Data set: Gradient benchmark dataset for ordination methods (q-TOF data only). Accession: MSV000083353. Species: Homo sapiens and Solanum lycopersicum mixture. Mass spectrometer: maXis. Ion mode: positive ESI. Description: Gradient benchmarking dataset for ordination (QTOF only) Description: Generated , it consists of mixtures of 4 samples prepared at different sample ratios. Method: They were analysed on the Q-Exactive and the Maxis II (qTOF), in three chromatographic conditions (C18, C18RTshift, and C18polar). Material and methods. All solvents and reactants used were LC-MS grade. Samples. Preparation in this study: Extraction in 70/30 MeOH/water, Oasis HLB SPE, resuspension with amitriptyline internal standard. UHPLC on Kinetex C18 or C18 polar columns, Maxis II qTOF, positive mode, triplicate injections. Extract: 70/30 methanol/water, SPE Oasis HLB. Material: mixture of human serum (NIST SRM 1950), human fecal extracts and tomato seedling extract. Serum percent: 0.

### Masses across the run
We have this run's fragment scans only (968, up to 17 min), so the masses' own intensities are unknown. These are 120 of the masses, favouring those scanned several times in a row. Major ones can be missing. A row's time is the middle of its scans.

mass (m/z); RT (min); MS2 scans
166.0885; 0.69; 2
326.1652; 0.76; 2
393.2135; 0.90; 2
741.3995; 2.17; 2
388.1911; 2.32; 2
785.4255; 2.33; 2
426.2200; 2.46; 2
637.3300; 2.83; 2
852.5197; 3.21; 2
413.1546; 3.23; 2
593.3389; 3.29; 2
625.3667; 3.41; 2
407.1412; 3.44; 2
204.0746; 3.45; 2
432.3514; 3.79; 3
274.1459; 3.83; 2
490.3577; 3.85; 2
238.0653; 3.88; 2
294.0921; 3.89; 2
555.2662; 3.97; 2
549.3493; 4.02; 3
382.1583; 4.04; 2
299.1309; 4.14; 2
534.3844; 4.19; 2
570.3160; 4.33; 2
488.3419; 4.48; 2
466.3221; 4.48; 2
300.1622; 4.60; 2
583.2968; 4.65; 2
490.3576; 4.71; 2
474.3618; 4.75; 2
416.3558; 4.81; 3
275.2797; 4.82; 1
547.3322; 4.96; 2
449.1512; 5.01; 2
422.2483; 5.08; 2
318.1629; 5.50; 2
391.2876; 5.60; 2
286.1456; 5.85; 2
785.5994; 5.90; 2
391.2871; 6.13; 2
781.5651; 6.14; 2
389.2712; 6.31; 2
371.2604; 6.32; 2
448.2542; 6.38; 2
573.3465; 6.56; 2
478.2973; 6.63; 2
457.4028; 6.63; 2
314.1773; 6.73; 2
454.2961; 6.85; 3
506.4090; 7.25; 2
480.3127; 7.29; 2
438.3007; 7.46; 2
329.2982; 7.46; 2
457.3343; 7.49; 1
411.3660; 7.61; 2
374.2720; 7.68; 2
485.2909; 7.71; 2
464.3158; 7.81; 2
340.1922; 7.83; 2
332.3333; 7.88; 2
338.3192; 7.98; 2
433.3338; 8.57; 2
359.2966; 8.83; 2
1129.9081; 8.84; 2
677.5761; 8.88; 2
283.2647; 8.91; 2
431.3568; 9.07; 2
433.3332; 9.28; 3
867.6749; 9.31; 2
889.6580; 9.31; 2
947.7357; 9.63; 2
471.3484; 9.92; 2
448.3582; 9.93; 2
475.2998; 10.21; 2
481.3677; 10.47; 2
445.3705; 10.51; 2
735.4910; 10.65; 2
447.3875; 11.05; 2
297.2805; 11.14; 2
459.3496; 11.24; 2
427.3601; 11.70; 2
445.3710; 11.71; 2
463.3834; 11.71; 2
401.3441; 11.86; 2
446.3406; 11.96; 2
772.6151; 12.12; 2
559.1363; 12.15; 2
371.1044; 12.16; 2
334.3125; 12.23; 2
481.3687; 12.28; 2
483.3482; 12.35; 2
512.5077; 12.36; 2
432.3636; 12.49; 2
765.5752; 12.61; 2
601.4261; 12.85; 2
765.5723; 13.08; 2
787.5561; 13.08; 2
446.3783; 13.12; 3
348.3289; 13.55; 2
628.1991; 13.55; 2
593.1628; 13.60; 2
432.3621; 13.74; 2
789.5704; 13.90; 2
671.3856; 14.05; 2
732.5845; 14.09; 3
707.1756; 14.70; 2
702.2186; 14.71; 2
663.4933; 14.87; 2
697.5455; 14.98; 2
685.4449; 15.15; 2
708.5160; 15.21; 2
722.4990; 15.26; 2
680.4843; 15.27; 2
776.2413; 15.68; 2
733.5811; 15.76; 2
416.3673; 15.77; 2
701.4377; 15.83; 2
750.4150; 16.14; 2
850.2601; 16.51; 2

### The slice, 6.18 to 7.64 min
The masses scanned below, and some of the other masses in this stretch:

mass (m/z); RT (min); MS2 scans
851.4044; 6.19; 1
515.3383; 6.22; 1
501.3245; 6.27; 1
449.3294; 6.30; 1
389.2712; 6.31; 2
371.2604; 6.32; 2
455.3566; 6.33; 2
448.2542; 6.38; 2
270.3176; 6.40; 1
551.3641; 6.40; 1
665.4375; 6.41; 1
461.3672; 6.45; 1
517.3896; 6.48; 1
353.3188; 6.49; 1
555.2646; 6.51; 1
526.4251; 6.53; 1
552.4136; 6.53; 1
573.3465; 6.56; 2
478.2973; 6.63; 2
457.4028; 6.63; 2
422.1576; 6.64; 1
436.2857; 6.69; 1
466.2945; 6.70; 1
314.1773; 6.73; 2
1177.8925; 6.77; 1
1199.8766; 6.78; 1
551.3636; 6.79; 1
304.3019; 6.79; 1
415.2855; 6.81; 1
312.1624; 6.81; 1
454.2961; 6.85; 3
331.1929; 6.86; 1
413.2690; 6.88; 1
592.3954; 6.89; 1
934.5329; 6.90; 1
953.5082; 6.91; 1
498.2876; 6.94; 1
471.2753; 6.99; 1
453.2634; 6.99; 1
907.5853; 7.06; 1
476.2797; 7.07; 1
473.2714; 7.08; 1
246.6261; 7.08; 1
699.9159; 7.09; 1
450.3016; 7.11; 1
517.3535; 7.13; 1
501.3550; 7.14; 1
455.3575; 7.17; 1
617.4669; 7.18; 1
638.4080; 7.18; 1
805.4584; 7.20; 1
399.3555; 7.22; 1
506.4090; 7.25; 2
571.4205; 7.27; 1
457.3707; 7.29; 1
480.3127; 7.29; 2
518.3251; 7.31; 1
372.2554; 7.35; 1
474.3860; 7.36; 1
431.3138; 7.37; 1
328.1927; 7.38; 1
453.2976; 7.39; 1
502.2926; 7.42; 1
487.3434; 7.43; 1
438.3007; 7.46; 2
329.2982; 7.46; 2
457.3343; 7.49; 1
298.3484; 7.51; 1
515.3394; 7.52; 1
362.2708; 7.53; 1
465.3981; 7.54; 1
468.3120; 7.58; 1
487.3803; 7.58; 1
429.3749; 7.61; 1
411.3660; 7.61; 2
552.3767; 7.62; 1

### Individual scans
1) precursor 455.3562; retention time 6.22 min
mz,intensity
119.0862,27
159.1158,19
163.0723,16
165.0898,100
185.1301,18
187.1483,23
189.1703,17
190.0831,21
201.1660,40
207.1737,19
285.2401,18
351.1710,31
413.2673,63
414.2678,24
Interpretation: Tentative composition C30H47O3+. Some main peaks are unassigned, so the spectrum may be mixed.

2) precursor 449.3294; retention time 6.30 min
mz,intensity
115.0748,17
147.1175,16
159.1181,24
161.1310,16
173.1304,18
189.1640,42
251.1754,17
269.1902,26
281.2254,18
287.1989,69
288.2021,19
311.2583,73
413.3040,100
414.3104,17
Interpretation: Losses from the precursor: 2 H2O to 413.3040.

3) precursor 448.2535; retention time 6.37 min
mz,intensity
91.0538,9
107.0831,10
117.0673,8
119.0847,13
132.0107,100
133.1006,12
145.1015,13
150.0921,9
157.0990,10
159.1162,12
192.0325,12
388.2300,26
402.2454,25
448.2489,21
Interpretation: Losses from the precursor: CH2O2 to 402.2454. Low-mass fragments fit 159.1162 C12H15+, 145.1015 C11H13+, 133.1006 C10H13+, 119.0847 C9H11+, 91.0538 C7H7+.

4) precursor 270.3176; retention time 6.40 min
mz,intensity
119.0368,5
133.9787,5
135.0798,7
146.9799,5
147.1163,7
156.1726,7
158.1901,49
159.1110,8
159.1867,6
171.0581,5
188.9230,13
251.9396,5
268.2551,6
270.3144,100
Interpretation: The ion is C18H40N+.

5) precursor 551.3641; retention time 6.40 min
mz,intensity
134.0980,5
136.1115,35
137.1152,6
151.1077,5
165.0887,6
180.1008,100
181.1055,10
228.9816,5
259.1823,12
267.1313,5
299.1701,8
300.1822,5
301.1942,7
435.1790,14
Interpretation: Low-mass fragments fit 151.1077 C5H15N2O3+, 136.1115 C9H14N+.

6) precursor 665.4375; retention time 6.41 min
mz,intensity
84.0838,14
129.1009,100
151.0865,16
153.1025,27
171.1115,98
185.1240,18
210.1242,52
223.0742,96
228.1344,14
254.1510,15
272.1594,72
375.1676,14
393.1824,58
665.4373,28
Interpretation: Low-mass fragments fit 153.1025 C8H13N2O+, 151.0865 C8H11N2O+.

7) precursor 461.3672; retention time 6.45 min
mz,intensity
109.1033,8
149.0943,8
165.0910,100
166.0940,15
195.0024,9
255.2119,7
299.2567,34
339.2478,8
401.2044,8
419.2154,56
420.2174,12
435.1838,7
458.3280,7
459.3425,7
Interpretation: Tentative composition C29H49O4+.
Peaks:
165.0910 = C10H13O2+
299.2567 = C18H35O3+
Chance of each structure for C29H48O4 [M+H]+:
0.52 13'-carboxy-alpha-tocopherol, Cc1c(C)c2c(c(C)c1O)CCC(C)(CCCC(C)CCCC(C)CCCC(C)C(=O)O)O2
0.48 something else

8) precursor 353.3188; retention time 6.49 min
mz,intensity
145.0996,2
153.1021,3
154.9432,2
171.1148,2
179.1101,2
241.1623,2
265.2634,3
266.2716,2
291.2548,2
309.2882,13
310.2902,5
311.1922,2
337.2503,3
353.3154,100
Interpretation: Tentative composition C21H41N2O2+.

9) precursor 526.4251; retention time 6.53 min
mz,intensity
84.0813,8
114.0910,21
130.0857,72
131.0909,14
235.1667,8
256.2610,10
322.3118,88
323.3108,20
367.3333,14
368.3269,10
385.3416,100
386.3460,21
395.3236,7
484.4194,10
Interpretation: Low-mass fragments fit 114.0910 C6H12NO+, 84.0813 C5H10N+.

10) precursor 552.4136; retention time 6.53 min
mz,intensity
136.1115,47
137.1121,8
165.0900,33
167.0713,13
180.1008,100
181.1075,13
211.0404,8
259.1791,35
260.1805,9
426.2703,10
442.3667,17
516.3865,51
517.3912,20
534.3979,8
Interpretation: Losses from the precursor: 2 H2O to 516.3865. Low-mass fragments fit 136.1115 C9H14N+.

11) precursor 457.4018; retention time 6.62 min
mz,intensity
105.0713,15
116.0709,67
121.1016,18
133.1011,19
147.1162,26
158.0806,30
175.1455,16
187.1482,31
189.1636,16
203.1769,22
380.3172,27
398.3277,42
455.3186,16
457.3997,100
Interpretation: Low-mass fragments fit 147.1162 C11H15+, 133.1011 C10H13+, 121.1016 C9H13+, 116.0709 C5H10NO2+.

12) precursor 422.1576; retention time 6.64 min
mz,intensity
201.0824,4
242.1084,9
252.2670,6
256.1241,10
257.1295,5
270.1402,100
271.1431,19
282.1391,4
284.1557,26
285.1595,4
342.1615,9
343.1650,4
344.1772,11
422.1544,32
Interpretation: The ion is C20H25FN3O4S+.

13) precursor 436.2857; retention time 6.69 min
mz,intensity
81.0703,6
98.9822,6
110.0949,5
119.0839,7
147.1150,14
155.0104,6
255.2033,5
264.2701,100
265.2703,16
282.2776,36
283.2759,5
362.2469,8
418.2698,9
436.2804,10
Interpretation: The ion is C21H43NO6P+. This scan alone may not settle the call.

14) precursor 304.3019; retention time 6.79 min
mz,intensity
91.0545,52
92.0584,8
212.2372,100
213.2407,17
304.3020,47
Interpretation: Likely Benzododecinium, CCCCCCCCCCCC[N+](C)(C)Cc1ccccc1 or a close isomer (C21H38N, [M]+). Class: Benzene and substituted derivatives.
Peaks:
91.0545 = C7H7+
212.2372 = C14H30N+ (C7H8 lost)
304.3020 = precursor

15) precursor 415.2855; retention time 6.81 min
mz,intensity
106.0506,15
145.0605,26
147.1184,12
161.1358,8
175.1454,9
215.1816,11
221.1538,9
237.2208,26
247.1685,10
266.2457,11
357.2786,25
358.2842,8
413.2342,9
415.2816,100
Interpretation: The ion is C24H40NaO4+. This scan alone may not settle the call.

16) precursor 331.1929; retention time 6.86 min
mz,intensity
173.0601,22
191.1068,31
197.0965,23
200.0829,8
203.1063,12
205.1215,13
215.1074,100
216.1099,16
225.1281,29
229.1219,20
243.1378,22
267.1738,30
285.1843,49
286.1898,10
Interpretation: The ion is C20H27O4+. Class: Prenol lipids.
Peaks:
173.0601 = C11H9O2+
191.1068 = C12H15O2+
197.0965 = C14H13O+
203.1063 = C13H15O2+
205.1215 = C13H17O2+
229.1219 = C15H17O2+
243.1378 = C16H19O2+ (C4H8O2 lost)
267.1738 = C19H23O+ (CH2O2 + H2O lost)
285.1843 = C19H25O2+ (CH2O2 lost)

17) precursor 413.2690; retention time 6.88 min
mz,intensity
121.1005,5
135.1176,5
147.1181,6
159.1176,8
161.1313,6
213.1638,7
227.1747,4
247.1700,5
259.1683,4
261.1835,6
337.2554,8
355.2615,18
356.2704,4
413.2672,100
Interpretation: C24H38NaO4+; most likely C24H38O4 as [M+Na]+. No structure assigned. Class: Steroids and steroid derivatives.
Peaks:
121.1005 = C9H13+
161.1313 = C12H17+
213.1638 = C16H21+
259.1683 = C17H23O2+
261.1835 = C17H25O2+
356.2704 = C24H36O2+•
413.2672 = precursor
Chance of each structure for C24H38O4 [M+Na]+:
0.28 3a,7k-chenodeoxy-cholic-acid, CC(CCC(=O)O)C1CCC2C3C(=O)CC4CC(O)CCC4(C)C3CCC12C
0.10 Apocholic acid, CC(CCC(=O)O)C1CCC2=C3CCC4CC(O)CCC4(C)C3CC(O)C21C
0.07 12-Ketolithocholic acid, CC(CCC(=O)O)C1CCC2C3CCC4CC(O)CCC4(C)C3CC(=O)C12C
0.55 something else

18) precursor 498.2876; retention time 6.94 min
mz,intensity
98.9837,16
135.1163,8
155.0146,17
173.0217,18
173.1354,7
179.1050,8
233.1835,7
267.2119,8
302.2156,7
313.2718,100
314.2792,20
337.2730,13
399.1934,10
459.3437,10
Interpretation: Tentative composition C22H45NO9P+. Class: Glycerophospholipids.
Peaks:
98.9837 = H4O4P+
135.1163 = C10H15+
313.2718 = C19H37O3+
337.2730 = C21H37O3+
399.1934 = C20H32O6P+

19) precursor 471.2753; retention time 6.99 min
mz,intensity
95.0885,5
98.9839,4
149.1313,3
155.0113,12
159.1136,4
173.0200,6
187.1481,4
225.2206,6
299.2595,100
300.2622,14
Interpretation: The ion is C21H44O9P+. This scan alone may not settle the call.

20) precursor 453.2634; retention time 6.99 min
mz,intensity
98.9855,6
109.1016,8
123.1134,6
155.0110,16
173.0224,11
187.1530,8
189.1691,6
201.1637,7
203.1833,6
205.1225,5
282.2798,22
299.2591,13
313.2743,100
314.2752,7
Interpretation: Tentative composition C21H42O8P+.
Peaks:
109.1016 = C8H13+
155.0110 = C3H8O5P+
201.1637 = C15H21+
205.1225 = C13H17O2+
313.2743 = C19H37O3+

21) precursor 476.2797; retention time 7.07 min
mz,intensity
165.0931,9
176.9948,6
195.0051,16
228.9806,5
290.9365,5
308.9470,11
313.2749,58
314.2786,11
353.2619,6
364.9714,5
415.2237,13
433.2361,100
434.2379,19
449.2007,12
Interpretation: The ion is C21H44NNaO7P+.

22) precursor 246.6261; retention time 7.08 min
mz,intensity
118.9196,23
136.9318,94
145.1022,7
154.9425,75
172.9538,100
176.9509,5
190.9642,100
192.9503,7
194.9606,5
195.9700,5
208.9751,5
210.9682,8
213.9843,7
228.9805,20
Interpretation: Reads as inorganic or metal-containing ion.

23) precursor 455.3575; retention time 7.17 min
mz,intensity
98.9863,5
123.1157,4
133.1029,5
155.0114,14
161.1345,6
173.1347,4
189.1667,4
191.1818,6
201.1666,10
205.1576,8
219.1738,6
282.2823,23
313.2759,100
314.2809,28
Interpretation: Tentative composition C30H47O3+. This scan alone may not settle the call.

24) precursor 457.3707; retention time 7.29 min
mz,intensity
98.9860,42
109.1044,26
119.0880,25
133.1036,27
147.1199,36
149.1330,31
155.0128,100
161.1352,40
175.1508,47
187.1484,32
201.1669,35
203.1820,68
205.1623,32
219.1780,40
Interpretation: The ion is C30H49O3+. This scan alone may not settle the call. Some main peaks are unassigned, so the spectrum may be mixed.

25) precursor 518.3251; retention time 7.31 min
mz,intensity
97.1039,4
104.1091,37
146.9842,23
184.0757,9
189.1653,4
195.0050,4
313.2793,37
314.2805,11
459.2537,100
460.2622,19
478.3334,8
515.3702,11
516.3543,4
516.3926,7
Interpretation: The ion is C24H50NNaO7P+. This ion alone may not settle the call. Some main peaks are unassigned, so the spectrum may be mixed.

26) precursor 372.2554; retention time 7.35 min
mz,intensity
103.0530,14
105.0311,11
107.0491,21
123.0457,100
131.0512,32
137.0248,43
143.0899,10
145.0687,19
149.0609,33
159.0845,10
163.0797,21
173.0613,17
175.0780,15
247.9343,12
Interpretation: Low-mass fragments fit 107.0491 C7H7O+.

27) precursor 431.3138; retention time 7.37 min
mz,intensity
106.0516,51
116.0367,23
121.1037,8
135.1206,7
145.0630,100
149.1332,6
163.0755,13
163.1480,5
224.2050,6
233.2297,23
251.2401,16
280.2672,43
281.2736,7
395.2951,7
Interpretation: Tentative composition C22H43N2O6+. This spectrum alone may not be enough to confirm it. Some main peaks are unassigned, so the spectrum may be mixed.

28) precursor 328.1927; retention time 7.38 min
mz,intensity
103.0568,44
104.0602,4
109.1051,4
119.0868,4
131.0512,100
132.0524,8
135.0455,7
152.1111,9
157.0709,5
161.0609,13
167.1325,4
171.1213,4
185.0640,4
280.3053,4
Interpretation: The ion is C20H26NO3+. This scan alone may not settle the call. Some main peaks are unassigned, so the spectrum may be mixed.

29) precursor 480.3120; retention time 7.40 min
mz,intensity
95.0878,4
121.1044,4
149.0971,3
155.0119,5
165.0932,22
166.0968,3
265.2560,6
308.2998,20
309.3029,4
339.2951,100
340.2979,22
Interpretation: The ion is C23H47NO7P+. This scan alone may not settle the call.

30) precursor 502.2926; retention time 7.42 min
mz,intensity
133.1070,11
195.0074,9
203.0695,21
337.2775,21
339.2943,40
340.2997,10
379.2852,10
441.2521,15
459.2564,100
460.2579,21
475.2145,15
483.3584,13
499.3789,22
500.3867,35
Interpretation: The ion is C23H46NNaO7P+. This scan alone may not settle the call.

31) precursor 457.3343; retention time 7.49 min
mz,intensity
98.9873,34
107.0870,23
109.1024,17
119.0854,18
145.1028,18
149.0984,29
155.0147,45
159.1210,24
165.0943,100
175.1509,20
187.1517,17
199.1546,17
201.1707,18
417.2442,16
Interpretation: The ion is C29H45O4+. Some main peaks are unassigned, so the spectrum may be mixed.

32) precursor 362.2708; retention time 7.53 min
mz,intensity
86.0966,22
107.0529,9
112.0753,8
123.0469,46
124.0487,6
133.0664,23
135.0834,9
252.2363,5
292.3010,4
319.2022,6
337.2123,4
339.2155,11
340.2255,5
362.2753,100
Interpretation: Low-mass fragments fit 112.0753 C6H10NO+, 86.0966 C5H12N+.

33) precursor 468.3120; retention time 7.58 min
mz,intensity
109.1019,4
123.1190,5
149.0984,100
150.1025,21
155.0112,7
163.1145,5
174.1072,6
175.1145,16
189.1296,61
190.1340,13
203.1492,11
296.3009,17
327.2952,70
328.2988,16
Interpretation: The ion is C22H47NO7P+. This scan alone may not settle the call. Some main peaks are unassigned, so the spectrum may be mixed.

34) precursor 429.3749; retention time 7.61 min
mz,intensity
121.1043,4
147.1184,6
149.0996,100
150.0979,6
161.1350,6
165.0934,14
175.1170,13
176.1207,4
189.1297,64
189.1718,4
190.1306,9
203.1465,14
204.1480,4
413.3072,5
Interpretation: Tentative composition C29H49O2+. This scan alone may not settle the call. Some main peaks are unassigned, so the spectrum may be mixed.

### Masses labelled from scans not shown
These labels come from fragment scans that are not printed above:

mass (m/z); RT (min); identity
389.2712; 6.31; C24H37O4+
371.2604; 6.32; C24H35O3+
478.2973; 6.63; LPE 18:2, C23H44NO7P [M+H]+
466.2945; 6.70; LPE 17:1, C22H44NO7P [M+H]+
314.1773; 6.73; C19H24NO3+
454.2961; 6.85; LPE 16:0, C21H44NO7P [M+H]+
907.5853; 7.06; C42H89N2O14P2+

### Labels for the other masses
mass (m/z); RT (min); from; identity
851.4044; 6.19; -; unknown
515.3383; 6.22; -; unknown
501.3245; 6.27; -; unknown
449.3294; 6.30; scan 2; unknown
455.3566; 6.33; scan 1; tentatively C30H47O3+ (the spectrum may be mixed)
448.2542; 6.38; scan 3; unknown
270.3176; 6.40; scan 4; probably C18H40N+
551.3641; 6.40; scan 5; unknown
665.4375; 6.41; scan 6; unknown
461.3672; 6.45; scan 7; tentatively C29H49O4+
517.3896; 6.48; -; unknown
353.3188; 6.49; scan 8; tentatively C21H41N2O2+
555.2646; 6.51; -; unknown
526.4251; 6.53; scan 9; unknown
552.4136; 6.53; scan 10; unknown
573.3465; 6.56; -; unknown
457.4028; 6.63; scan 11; unknown
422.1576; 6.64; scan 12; probably C20H25FN3O4S+
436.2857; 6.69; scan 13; probably C21H43NO6P+
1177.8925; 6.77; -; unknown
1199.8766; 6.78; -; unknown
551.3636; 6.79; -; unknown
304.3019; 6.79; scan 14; likely Benzododecinium or an isomer, C21H38N [M]+, usually a lab contaminant
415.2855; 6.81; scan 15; probably C24H40NaO4+
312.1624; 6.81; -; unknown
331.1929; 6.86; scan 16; C20H27O4+
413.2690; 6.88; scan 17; probably C24H38O4 [M+Na]+
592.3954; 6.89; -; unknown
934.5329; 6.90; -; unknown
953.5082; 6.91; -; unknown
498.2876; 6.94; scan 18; tentatively C22H45NO9P+
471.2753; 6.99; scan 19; probably C21H44O9P+
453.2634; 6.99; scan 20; tentatively C21H42O8P+
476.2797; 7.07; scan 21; probably C21H44NNaO7P+
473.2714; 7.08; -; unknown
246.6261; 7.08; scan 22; probably an inorganic or metal-containing ion
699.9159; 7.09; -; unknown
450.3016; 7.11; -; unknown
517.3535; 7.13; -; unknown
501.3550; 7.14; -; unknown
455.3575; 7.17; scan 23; tentatively C30H47O3+
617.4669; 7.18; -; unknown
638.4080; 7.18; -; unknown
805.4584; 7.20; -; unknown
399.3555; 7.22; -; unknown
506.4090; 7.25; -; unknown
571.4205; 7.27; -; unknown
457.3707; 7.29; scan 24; probably C30H49O3+ (the spectrum may be mixed)
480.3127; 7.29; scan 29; probably C23H47NO7P+
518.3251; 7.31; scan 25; probably C24H50NNaO7P+ (the spectrum may be mixed)
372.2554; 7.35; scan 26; unknown
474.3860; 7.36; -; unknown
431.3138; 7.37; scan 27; tentatively C22H43N2O6+ (the spectrum may be mixed)
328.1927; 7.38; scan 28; probably C20H26NO3+ (the spectrum may be mixed)
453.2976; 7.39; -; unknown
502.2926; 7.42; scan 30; probably C23H46NNaO7P+
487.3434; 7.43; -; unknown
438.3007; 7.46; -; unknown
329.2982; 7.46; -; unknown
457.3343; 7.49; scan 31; probably C29H45O4+ (the spectrum may be mixed)
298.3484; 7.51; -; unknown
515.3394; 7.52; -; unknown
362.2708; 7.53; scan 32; unknown
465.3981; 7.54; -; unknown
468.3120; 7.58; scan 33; probably C22H47NO7P+ (the spectrum may be mixed)
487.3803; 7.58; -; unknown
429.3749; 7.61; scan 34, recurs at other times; tentatively C29H49O2+ (the spectrum may be mixed) (perhaps background, or a peak's tail)
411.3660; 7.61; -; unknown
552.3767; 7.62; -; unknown